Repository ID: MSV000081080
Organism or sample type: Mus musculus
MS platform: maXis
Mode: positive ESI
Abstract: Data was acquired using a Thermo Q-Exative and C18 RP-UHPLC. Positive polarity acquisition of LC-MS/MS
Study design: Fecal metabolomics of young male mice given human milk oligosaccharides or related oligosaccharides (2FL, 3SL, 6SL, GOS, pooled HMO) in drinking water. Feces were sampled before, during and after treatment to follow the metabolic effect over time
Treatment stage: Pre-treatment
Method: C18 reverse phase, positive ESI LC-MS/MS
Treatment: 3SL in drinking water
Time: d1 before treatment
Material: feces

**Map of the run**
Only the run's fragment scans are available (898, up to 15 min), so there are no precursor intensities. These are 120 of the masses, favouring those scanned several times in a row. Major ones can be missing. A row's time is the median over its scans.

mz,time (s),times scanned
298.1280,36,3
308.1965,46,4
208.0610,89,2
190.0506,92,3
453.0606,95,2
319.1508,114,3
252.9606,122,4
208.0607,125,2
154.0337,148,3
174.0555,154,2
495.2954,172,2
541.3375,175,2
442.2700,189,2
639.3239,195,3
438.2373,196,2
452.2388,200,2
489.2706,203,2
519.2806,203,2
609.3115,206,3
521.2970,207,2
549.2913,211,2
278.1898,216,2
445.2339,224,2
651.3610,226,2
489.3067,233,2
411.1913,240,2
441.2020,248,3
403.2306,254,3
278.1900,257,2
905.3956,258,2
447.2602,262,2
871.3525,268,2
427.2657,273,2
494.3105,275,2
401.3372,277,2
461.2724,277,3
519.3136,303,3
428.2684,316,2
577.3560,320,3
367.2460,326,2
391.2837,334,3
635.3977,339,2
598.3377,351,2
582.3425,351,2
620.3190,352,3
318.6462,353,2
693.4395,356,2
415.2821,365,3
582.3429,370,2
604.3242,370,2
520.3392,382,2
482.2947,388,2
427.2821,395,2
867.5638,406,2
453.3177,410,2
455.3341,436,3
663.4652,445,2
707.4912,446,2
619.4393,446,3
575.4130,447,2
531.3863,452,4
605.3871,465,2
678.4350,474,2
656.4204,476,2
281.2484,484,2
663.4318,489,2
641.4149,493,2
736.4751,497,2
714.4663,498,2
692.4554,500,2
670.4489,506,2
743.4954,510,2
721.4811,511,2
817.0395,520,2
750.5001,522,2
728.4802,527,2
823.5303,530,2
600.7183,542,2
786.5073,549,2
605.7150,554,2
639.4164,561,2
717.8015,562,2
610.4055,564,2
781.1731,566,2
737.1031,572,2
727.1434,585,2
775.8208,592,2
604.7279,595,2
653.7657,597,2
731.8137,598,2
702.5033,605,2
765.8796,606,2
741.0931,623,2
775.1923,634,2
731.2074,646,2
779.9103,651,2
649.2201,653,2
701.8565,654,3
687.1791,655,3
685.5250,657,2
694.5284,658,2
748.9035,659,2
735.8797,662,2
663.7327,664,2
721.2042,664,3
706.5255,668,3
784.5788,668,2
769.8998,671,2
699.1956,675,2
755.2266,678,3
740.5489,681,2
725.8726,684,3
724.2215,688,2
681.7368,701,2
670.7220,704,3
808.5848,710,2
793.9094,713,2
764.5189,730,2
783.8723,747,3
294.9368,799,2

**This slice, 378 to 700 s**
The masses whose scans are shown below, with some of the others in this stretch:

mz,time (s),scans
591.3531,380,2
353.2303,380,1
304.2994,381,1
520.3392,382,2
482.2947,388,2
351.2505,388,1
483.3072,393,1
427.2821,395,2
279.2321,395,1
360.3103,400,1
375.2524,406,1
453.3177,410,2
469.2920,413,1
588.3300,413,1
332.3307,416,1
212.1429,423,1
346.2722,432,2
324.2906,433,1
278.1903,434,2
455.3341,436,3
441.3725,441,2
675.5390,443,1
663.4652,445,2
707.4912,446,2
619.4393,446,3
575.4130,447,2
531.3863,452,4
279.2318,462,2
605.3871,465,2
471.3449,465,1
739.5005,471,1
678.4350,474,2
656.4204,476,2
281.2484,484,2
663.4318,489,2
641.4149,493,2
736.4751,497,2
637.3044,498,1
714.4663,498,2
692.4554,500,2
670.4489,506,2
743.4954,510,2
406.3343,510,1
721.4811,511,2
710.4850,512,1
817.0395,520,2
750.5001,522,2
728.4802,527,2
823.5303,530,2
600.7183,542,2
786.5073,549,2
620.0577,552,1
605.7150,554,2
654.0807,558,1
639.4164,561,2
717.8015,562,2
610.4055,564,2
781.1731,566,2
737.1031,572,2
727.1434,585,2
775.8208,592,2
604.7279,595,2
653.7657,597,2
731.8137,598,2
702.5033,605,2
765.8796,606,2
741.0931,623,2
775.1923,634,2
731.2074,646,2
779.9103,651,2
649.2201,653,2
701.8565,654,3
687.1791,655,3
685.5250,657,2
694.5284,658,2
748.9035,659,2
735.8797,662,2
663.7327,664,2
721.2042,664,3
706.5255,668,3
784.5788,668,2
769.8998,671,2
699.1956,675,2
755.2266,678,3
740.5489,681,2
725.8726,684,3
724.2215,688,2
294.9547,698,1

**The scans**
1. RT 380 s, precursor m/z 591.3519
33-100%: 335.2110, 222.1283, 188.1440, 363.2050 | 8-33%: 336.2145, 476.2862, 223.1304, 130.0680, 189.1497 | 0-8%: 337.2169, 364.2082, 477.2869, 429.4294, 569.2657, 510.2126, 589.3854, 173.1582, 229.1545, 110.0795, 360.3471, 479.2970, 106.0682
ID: Ion formula probably C34H47N4O5+. Confidence 0.63.
Annotated peaks: m/z 188.1440 C13H18N+; m/z 222.1283 C16H16N+; m/z 335.2110 C22H27N2O+; m/z 476.2862 C29H38N3O3+

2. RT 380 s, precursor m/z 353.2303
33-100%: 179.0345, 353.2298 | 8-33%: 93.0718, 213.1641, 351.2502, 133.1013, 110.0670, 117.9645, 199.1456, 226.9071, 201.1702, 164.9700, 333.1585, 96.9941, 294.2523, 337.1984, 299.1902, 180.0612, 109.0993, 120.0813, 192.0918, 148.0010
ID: Fragments with one fitting formula: 133.1013 C10H13+, 120.0813 C8H10N+.

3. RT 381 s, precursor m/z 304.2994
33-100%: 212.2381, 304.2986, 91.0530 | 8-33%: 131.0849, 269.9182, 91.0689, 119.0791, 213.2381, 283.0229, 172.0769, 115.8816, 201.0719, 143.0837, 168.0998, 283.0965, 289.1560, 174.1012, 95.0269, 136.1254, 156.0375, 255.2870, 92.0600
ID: The ion is C21H38N+. Much of the strong signal is not assigned to this ion.

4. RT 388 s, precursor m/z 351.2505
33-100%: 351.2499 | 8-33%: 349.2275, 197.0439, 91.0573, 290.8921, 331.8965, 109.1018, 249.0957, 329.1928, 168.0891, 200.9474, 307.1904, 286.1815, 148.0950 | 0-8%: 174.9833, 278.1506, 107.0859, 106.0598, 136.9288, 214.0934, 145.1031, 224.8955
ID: The ion is C19H36NaO4+. This ion alone may not settle the call.

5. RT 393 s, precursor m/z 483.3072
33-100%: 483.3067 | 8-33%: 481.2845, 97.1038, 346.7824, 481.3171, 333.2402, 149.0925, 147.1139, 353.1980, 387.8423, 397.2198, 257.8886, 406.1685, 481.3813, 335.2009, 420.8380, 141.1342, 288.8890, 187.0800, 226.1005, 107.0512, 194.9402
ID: Ion formula probably C30H43O5+. The call may need more than this one scan. Much of the strong signal is not assigned to this ion.

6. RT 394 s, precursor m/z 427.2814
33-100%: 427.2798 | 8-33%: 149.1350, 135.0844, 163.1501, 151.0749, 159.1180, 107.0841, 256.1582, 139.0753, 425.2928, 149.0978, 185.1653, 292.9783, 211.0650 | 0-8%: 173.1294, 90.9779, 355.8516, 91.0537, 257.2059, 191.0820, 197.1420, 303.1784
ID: The ion is C25H40NaO4+. This ion alone may not settle the call.

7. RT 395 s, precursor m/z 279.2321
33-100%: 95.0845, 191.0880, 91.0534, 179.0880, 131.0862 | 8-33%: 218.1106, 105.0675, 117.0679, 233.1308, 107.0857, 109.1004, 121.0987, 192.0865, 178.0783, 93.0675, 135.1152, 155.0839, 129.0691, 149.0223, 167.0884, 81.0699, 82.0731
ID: The ion is C18H31O2+. Much of the strong signal is not assigned to this ion.

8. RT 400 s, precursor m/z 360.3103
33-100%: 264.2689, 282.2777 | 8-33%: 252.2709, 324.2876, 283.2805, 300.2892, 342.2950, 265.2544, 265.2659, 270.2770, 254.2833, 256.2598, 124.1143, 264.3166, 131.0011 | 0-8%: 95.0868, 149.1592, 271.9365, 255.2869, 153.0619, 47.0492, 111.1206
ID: Ion formula probably C20H42NO4+. A better scan would help confirm this. Confidence 0.78.
Annotated peaks: m/z 47.0492 C2H7O+; m/z 254.2833 C17H36N+; m/z 264.2689 C18H34N+; m/z 270.2770 C17H36NO+ (C3H6O3 lost); m/z 282.2777 C18H36NO+ (C2H6O3 lost); m/z 300.2892 C18H38NO2+ (C2H4O2 lost); m/z 324.2876 C20H38NO2+ (2 H2O lost)

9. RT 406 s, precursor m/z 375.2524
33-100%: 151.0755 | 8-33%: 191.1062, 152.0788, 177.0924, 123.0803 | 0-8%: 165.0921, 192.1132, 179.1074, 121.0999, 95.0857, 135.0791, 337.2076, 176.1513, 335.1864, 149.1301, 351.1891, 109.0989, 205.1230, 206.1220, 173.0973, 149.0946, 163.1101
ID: Tentatively CC(=CCCC1(C)CCc2cc(O)c(C)c(C)c2O1)CCCC(C)C(=O)O (C23H34O4, [M+H]+). Confidence 0.56.
Annotated peaks: m/z 95.0857 C7H11+; m/z 121.0999 C9H13+; m/z 123.0803 C8H11O+; m/z 135.0791 C9H11O+; m/z 151.0755 C9H11O2+; m/z 179.1074 C11H15O2+; m/z 191.1062 C12H15O2+
Ranked candidates for C23H34O4 [M+H]+: 0.56 CC(=CCCC1(C)CCc2cc(O)c(C)c(C)c2O1)CCCC(C)C(=O)O; 0.44 other

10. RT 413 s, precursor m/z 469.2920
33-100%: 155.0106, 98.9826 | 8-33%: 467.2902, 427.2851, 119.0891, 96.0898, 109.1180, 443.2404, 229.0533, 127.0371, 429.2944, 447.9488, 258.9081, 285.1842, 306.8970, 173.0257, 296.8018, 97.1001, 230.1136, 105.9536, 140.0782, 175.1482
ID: Ion formula probably C22H46O8P+. A better scan would help confirm this. Much of the strong signal is not assigned to this ion.

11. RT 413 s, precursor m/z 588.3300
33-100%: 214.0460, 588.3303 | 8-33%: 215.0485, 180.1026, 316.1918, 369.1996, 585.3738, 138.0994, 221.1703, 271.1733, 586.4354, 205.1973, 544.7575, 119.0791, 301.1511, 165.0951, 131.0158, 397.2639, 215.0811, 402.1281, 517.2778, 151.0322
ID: Ion C34H47NNaO6+, likely [M+Na]+ of C34H47NO6; structure open. This ion alone may not settle the call. Confidence 0.82.
Annotated peaks: m/z 180.1026 C10H14NO2+; m/z 214.0460 C10H9NNaO3+; m/z 316.1918 C19H26NO3+; m/z 402.1281 C22H21NNaO5+; m/z 588.3303 C34H47NNaO6+ precursor

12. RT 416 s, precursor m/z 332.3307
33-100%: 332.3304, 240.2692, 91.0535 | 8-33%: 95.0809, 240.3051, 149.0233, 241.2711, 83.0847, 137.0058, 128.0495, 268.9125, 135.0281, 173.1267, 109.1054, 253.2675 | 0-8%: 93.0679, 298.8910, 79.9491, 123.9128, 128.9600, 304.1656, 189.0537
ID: Tentatively Benzyl-dimethyl-tetradecylammonium, CCCCCCCCCCCCCC[N+](C)(C)Cc1ccccc1 or a related isomer (C23H42N, [M]+). Confidence 0.58. Likely class: Benzene and substituted derivatives.
Annotated peaks: m/z 83.0847 C6H11+; m/z 91.0535 C7H7+; m/z 240.2692 C16H34N+ (C7H8 lost); m/z 332.3304 C23H42N+ precursor

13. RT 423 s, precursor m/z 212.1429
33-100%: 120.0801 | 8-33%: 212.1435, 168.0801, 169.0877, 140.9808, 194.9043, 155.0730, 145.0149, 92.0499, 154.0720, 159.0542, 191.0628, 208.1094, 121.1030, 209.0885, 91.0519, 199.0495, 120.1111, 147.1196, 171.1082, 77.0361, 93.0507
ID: Ion C15H18N+, likely [M+H]+ of C15H17N; structure open. Much of the strong signal is not assigned to this ion.

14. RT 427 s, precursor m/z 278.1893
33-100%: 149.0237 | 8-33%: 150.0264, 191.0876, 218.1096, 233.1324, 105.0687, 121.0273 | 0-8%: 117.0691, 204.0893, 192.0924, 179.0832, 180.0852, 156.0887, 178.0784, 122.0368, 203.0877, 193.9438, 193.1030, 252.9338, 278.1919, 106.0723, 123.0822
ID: Ion formula probably C20H24N+. Much of the strong signal is not assigned to this ion.

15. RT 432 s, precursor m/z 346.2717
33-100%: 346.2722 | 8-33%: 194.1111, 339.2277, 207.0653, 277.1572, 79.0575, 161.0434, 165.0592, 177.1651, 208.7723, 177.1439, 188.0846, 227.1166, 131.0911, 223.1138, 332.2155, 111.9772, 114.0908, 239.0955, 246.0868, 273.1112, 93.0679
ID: Ion formula probably C20H37NNaO2+. A better scan would help confirm this.

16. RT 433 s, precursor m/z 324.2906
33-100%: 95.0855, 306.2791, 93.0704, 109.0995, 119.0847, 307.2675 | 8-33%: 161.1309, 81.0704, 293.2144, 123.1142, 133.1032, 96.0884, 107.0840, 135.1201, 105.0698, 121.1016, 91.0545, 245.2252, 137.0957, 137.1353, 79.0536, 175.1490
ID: Ion C20H38NO2+, likely [M+H]+ of C20H37NO2; structure open. Confidence 0.93.
Annotated peaks: m/z 79.0536 C6H7+; m/z 81.0704 C6H9+; m/z 91.0545 C7H7+; m/z 93.0704 C7H9+; m/z 95.0855 C7H11+; m/z 105.0698 C8H9+; m/z 107.0840 C8H11+; m/z 119.0847 C9H11+; m/z 121.1016 C9H13+; m/z 137.0957 C9H13O+; m/z 161.1309 C12H17+; m/z 175.1490 C13H19+; m/z 245.2252 C18H29+; m/z 306.2791 C20H36NO+ (H2O lost)

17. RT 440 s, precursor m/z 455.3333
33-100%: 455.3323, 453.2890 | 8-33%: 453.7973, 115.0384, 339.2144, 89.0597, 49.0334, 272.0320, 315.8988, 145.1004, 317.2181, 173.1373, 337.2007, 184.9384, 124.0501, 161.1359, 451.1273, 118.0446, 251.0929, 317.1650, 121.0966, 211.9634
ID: Ion formula probably C24H48NaO6+. A better scan would help confirm this.

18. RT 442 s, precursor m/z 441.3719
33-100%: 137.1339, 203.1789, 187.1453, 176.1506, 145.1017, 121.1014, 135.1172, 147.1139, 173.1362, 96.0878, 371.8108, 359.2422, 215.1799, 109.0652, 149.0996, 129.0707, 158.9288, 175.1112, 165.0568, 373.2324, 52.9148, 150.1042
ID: The ion is C30H49O2+. Much of the strong signal is not assigned to this ion.

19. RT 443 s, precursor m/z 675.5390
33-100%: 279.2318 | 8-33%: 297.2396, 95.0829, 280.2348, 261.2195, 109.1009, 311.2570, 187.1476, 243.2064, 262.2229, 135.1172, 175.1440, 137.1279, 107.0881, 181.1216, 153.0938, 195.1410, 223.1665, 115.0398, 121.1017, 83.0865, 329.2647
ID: Fragments with one fitting formula: 135.1172 C10H15+, 121.1017 C9H13+, 109.1009 C8H13+, 83.0865 C6H11+.

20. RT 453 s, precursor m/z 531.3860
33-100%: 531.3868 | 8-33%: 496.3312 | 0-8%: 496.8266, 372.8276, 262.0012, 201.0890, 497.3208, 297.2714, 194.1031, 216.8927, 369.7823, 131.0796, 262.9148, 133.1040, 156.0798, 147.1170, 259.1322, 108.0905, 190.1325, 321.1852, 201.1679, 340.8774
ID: Fragments with one fitting formula: 147.1170 C11H15+.

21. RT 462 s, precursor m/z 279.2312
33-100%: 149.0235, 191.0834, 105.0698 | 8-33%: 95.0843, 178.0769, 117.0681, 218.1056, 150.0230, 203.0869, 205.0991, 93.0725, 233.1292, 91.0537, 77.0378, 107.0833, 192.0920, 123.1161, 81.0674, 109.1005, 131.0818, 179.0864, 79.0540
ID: The ion is C18H31O2+. A better scan would help confirm this. Much of the strong signal is not assigned to this ion.

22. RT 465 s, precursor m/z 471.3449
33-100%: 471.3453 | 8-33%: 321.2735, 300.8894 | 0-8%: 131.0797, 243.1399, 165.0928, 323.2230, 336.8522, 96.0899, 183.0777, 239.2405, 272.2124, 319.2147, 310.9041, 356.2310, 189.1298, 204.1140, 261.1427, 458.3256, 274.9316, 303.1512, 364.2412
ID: Ion formula probably C30H47O4+. A better scan would help confirm this.

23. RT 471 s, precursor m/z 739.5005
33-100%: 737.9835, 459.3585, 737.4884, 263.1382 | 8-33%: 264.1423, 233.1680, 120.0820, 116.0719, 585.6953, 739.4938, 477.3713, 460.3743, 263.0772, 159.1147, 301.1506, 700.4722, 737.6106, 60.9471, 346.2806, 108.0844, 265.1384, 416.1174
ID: No confident match or formula.

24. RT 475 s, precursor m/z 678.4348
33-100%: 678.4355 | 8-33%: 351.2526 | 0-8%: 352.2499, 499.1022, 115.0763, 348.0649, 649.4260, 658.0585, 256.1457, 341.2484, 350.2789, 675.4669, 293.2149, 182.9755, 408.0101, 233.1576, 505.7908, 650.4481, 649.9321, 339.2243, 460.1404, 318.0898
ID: Tentative formulas, best first: C34H65NO10P+, score 0.14. Fragments with one fitting formula: 115.0763 C6H11O2+.

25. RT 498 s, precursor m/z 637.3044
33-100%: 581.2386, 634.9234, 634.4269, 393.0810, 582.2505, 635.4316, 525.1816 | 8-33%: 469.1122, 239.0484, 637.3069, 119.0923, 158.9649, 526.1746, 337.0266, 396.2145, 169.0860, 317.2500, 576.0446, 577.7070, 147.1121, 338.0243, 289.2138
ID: Neutral losses: C4H8 to 581.2386. Fragments with one fitting formula: 147.1121 C6H15N2O2+.

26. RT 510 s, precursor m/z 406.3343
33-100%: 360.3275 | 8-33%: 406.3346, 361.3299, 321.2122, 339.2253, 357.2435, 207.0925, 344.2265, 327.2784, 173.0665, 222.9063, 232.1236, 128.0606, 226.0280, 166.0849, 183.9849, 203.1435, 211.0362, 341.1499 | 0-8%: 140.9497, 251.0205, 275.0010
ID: The ion is C25H44NO3+. A better scan would help confirm this. Confidence 0.93.
Annotated peaks: m/z 166.0849 C9H12NO2+; m/z 203.1435 C14H19O+; m/z 360.3275 C24H42NO+ (CH2O2 lost); m/z 406.3346 C25H44NO3+ precursor

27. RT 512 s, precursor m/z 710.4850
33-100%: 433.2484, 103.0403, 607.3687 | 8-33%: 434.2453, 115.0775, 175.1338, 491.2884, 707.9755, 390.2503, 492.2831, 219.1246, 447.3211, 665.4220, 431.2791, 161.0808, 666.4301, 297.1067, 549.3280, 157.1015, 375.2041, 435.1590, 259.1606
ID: Tentative formulas, best first: C39H68NO10+, score 0.21. Neutral losses: C2H7N to 665.4220. Fragments with one fitting formula: 157.1015 C12H13+.

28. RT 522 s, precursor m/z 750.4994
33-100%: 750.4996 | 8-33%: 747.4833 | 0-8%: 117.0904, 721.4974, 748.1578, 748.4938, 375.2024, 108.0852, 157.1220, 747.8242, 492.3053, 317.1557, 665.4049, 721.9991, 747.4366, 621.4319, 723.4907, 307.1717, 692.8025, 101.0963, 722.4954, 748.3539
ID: Neutral losses: HCN to 723.4907.

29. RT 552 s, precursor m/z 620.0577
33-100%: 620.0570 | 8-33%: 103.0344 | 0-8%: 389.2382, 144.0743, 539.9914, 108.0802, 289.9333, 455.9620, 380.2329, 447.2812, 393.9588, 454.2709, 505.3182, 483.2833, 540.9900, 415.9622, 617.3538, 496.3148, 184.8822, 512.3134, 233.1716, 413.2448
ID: Likely inorganic or metal-containing ion. A better scan would help confirm this. Confidence 0.77.

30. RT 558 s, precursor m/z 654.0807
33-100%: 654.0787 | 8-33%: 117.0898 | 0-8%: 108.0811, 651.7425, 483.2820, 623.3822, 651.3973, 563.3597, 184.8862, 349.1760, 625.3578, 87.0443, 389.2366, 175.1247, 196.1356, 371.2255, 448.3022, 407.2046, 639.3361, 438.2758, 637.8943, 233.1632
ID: Fragments with one fitting formula: 108.0811 C7H10N+, 87.0443 C4H7O2+.

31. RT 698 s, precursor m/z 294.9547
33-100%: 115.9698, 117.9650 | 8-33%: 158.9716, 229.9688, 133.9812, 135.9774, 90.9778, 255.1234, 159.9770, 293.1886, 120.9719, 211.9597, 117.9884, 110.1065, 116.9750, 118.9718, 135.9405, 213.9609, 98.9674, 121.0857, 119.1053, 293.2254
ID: Unassigned.

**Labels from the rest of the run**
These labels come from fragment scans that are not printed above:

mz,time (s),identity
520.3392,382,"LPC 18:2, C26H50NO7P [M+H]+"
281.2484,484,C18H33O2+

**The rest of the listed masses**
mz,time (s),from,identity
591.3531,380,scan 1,tentatively C34H47N4O5+
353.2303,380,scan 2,not assigned
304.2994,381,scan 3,probably C21H38N+ (the spectrum may be mixed)
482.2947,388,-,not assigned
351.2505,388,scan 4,probably C19H36NaO4+
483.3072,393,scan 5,tentatively C30H43O5+ (the spectrum may be mixed)
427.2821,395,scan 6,probably C25H40NaO4+
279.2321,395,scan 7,probably C18H31O2+ (the spectrum may be mixed)
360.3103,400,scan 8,tentatively C20H42NO4+
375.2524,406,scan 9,"tentatively CC(=CCCC1(C)CCc2cc(O)c(C)c(C)c2O1)CCCC(C)C(=O)O, C23H34O4 [M+H]+"
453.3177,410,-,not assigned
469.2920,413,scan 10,tentatively C22H46O8P+ (the spectrum may be mixed)
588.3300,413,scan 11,probably C34H47NO6 [M+Na]+
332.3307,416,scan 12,"tentatively Benzyl-dimethyl-tetradecylammonium or an isomer, C23H42N [M]+, usually a lab contaminant"
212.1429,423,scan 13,probably C15H17N [M+H]+ (the spectrum may be mixed)
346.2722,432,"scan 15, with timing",probably [M+Na]+ of the molecule that gives 324.2906 (C20H37NO2)
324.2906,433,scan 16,probably C20H37NO2 [M+H]+
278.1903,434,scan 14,tentatively C20H24N+ (the spectrum may be mixed)
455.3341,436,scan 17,tentatively C24H48NaO6+
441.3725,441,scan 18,probably C30H49O2+ (the spectrum may be mixed)
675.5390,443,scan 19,not assigned
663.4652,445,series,"likely a PEG-type polymer or detergent, one of a series with steps of C2H4O"
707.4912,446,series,"likely a PEG-type polymer or detergent, one of a series with steps of C2H4O"
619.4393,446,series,"likely a PEG-type polymer or detergent, one of a series with steps of C2H4O"
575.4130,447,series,"likely a PEG-type polymer or detergent, one of a series with steps of C2H4O"
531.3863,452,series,"likely a PEG-type polymer or detergent, one of a series with steps of C2H4O"
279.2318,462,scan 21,probably C18H31O2+ (the spectrum may be mixed)
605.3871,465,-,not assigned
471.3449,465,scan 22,tentatively C30H47O4+
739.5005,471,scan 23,not assigned
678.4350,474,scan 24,not assigned
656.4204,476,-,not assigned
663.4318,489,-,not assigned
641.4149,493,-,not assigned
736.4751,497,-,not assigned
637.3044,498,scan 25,not assigned
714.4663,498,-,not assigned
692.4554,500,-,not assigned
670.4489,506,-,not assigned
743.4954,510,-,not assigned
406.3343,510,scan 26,probably C25H44NO3+
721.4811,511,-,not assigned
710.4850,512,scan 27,not assigned
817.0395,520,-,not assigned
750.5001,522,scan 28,not assigned
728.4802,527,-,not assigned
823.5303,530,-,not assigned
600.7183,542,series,"likely a PEG-type polymer or detergent, one of a series with steps of C2H4O"
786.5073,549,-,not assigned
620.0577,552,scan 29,probably an inorganic or metal-containing ion
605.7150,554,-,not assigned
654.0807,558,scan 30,not assigned
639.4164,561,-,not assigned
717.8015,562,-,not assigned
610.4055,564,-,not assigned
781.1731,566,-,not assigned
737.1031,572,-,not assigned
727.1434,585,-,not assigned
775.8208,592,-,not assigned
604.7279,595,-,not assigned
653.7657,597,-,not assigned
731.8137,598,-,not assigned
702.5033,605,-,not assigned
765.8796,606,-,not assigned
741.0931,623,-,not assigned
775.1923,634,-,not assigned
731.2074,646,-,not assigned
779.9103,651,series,"likely a PEG-type polymer or detergent, one of a series with steps of C2H4O"
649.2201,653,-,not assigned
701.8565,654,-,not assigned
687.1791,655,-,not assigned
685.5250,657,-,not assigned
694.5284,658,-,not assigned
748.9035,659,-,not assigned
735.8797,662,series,"likely a PEG-type polymer or detergent, one of a series with steps of C2H4O"
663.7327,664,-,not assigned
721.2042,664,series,"likely a PEG-type polymer or detergent, one of a series with steps of C2H4O"
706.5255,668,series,"likely a PEG-type polymer or detergent, one of a series with steps of C2H4O"
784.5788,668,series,"likely a PEG-type polymer or detergent, one of a series with steps of C2H4O"
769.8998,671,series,"likely a PEG-type polymer or detergent, one of a series with steps of C2H4O"
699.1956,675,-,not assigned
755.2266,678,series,"likely a PEG-type polymer or detergent, one of a series with steps of C2H4O"
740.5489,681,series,"likely a PEG-type polymer or detergent, one of a series with steps of C2H4O"
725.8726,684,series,"likely a PEG-type polymer or detergent, one of a series with steps of C2H4O"
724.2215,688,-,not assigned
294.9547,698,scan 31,not assigned

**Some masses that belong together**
- At 433 s, 2 masses probably come from one molecule, C20H37NO2: 324.2906 [M+H]+ and 346.2722 [M+Na]+.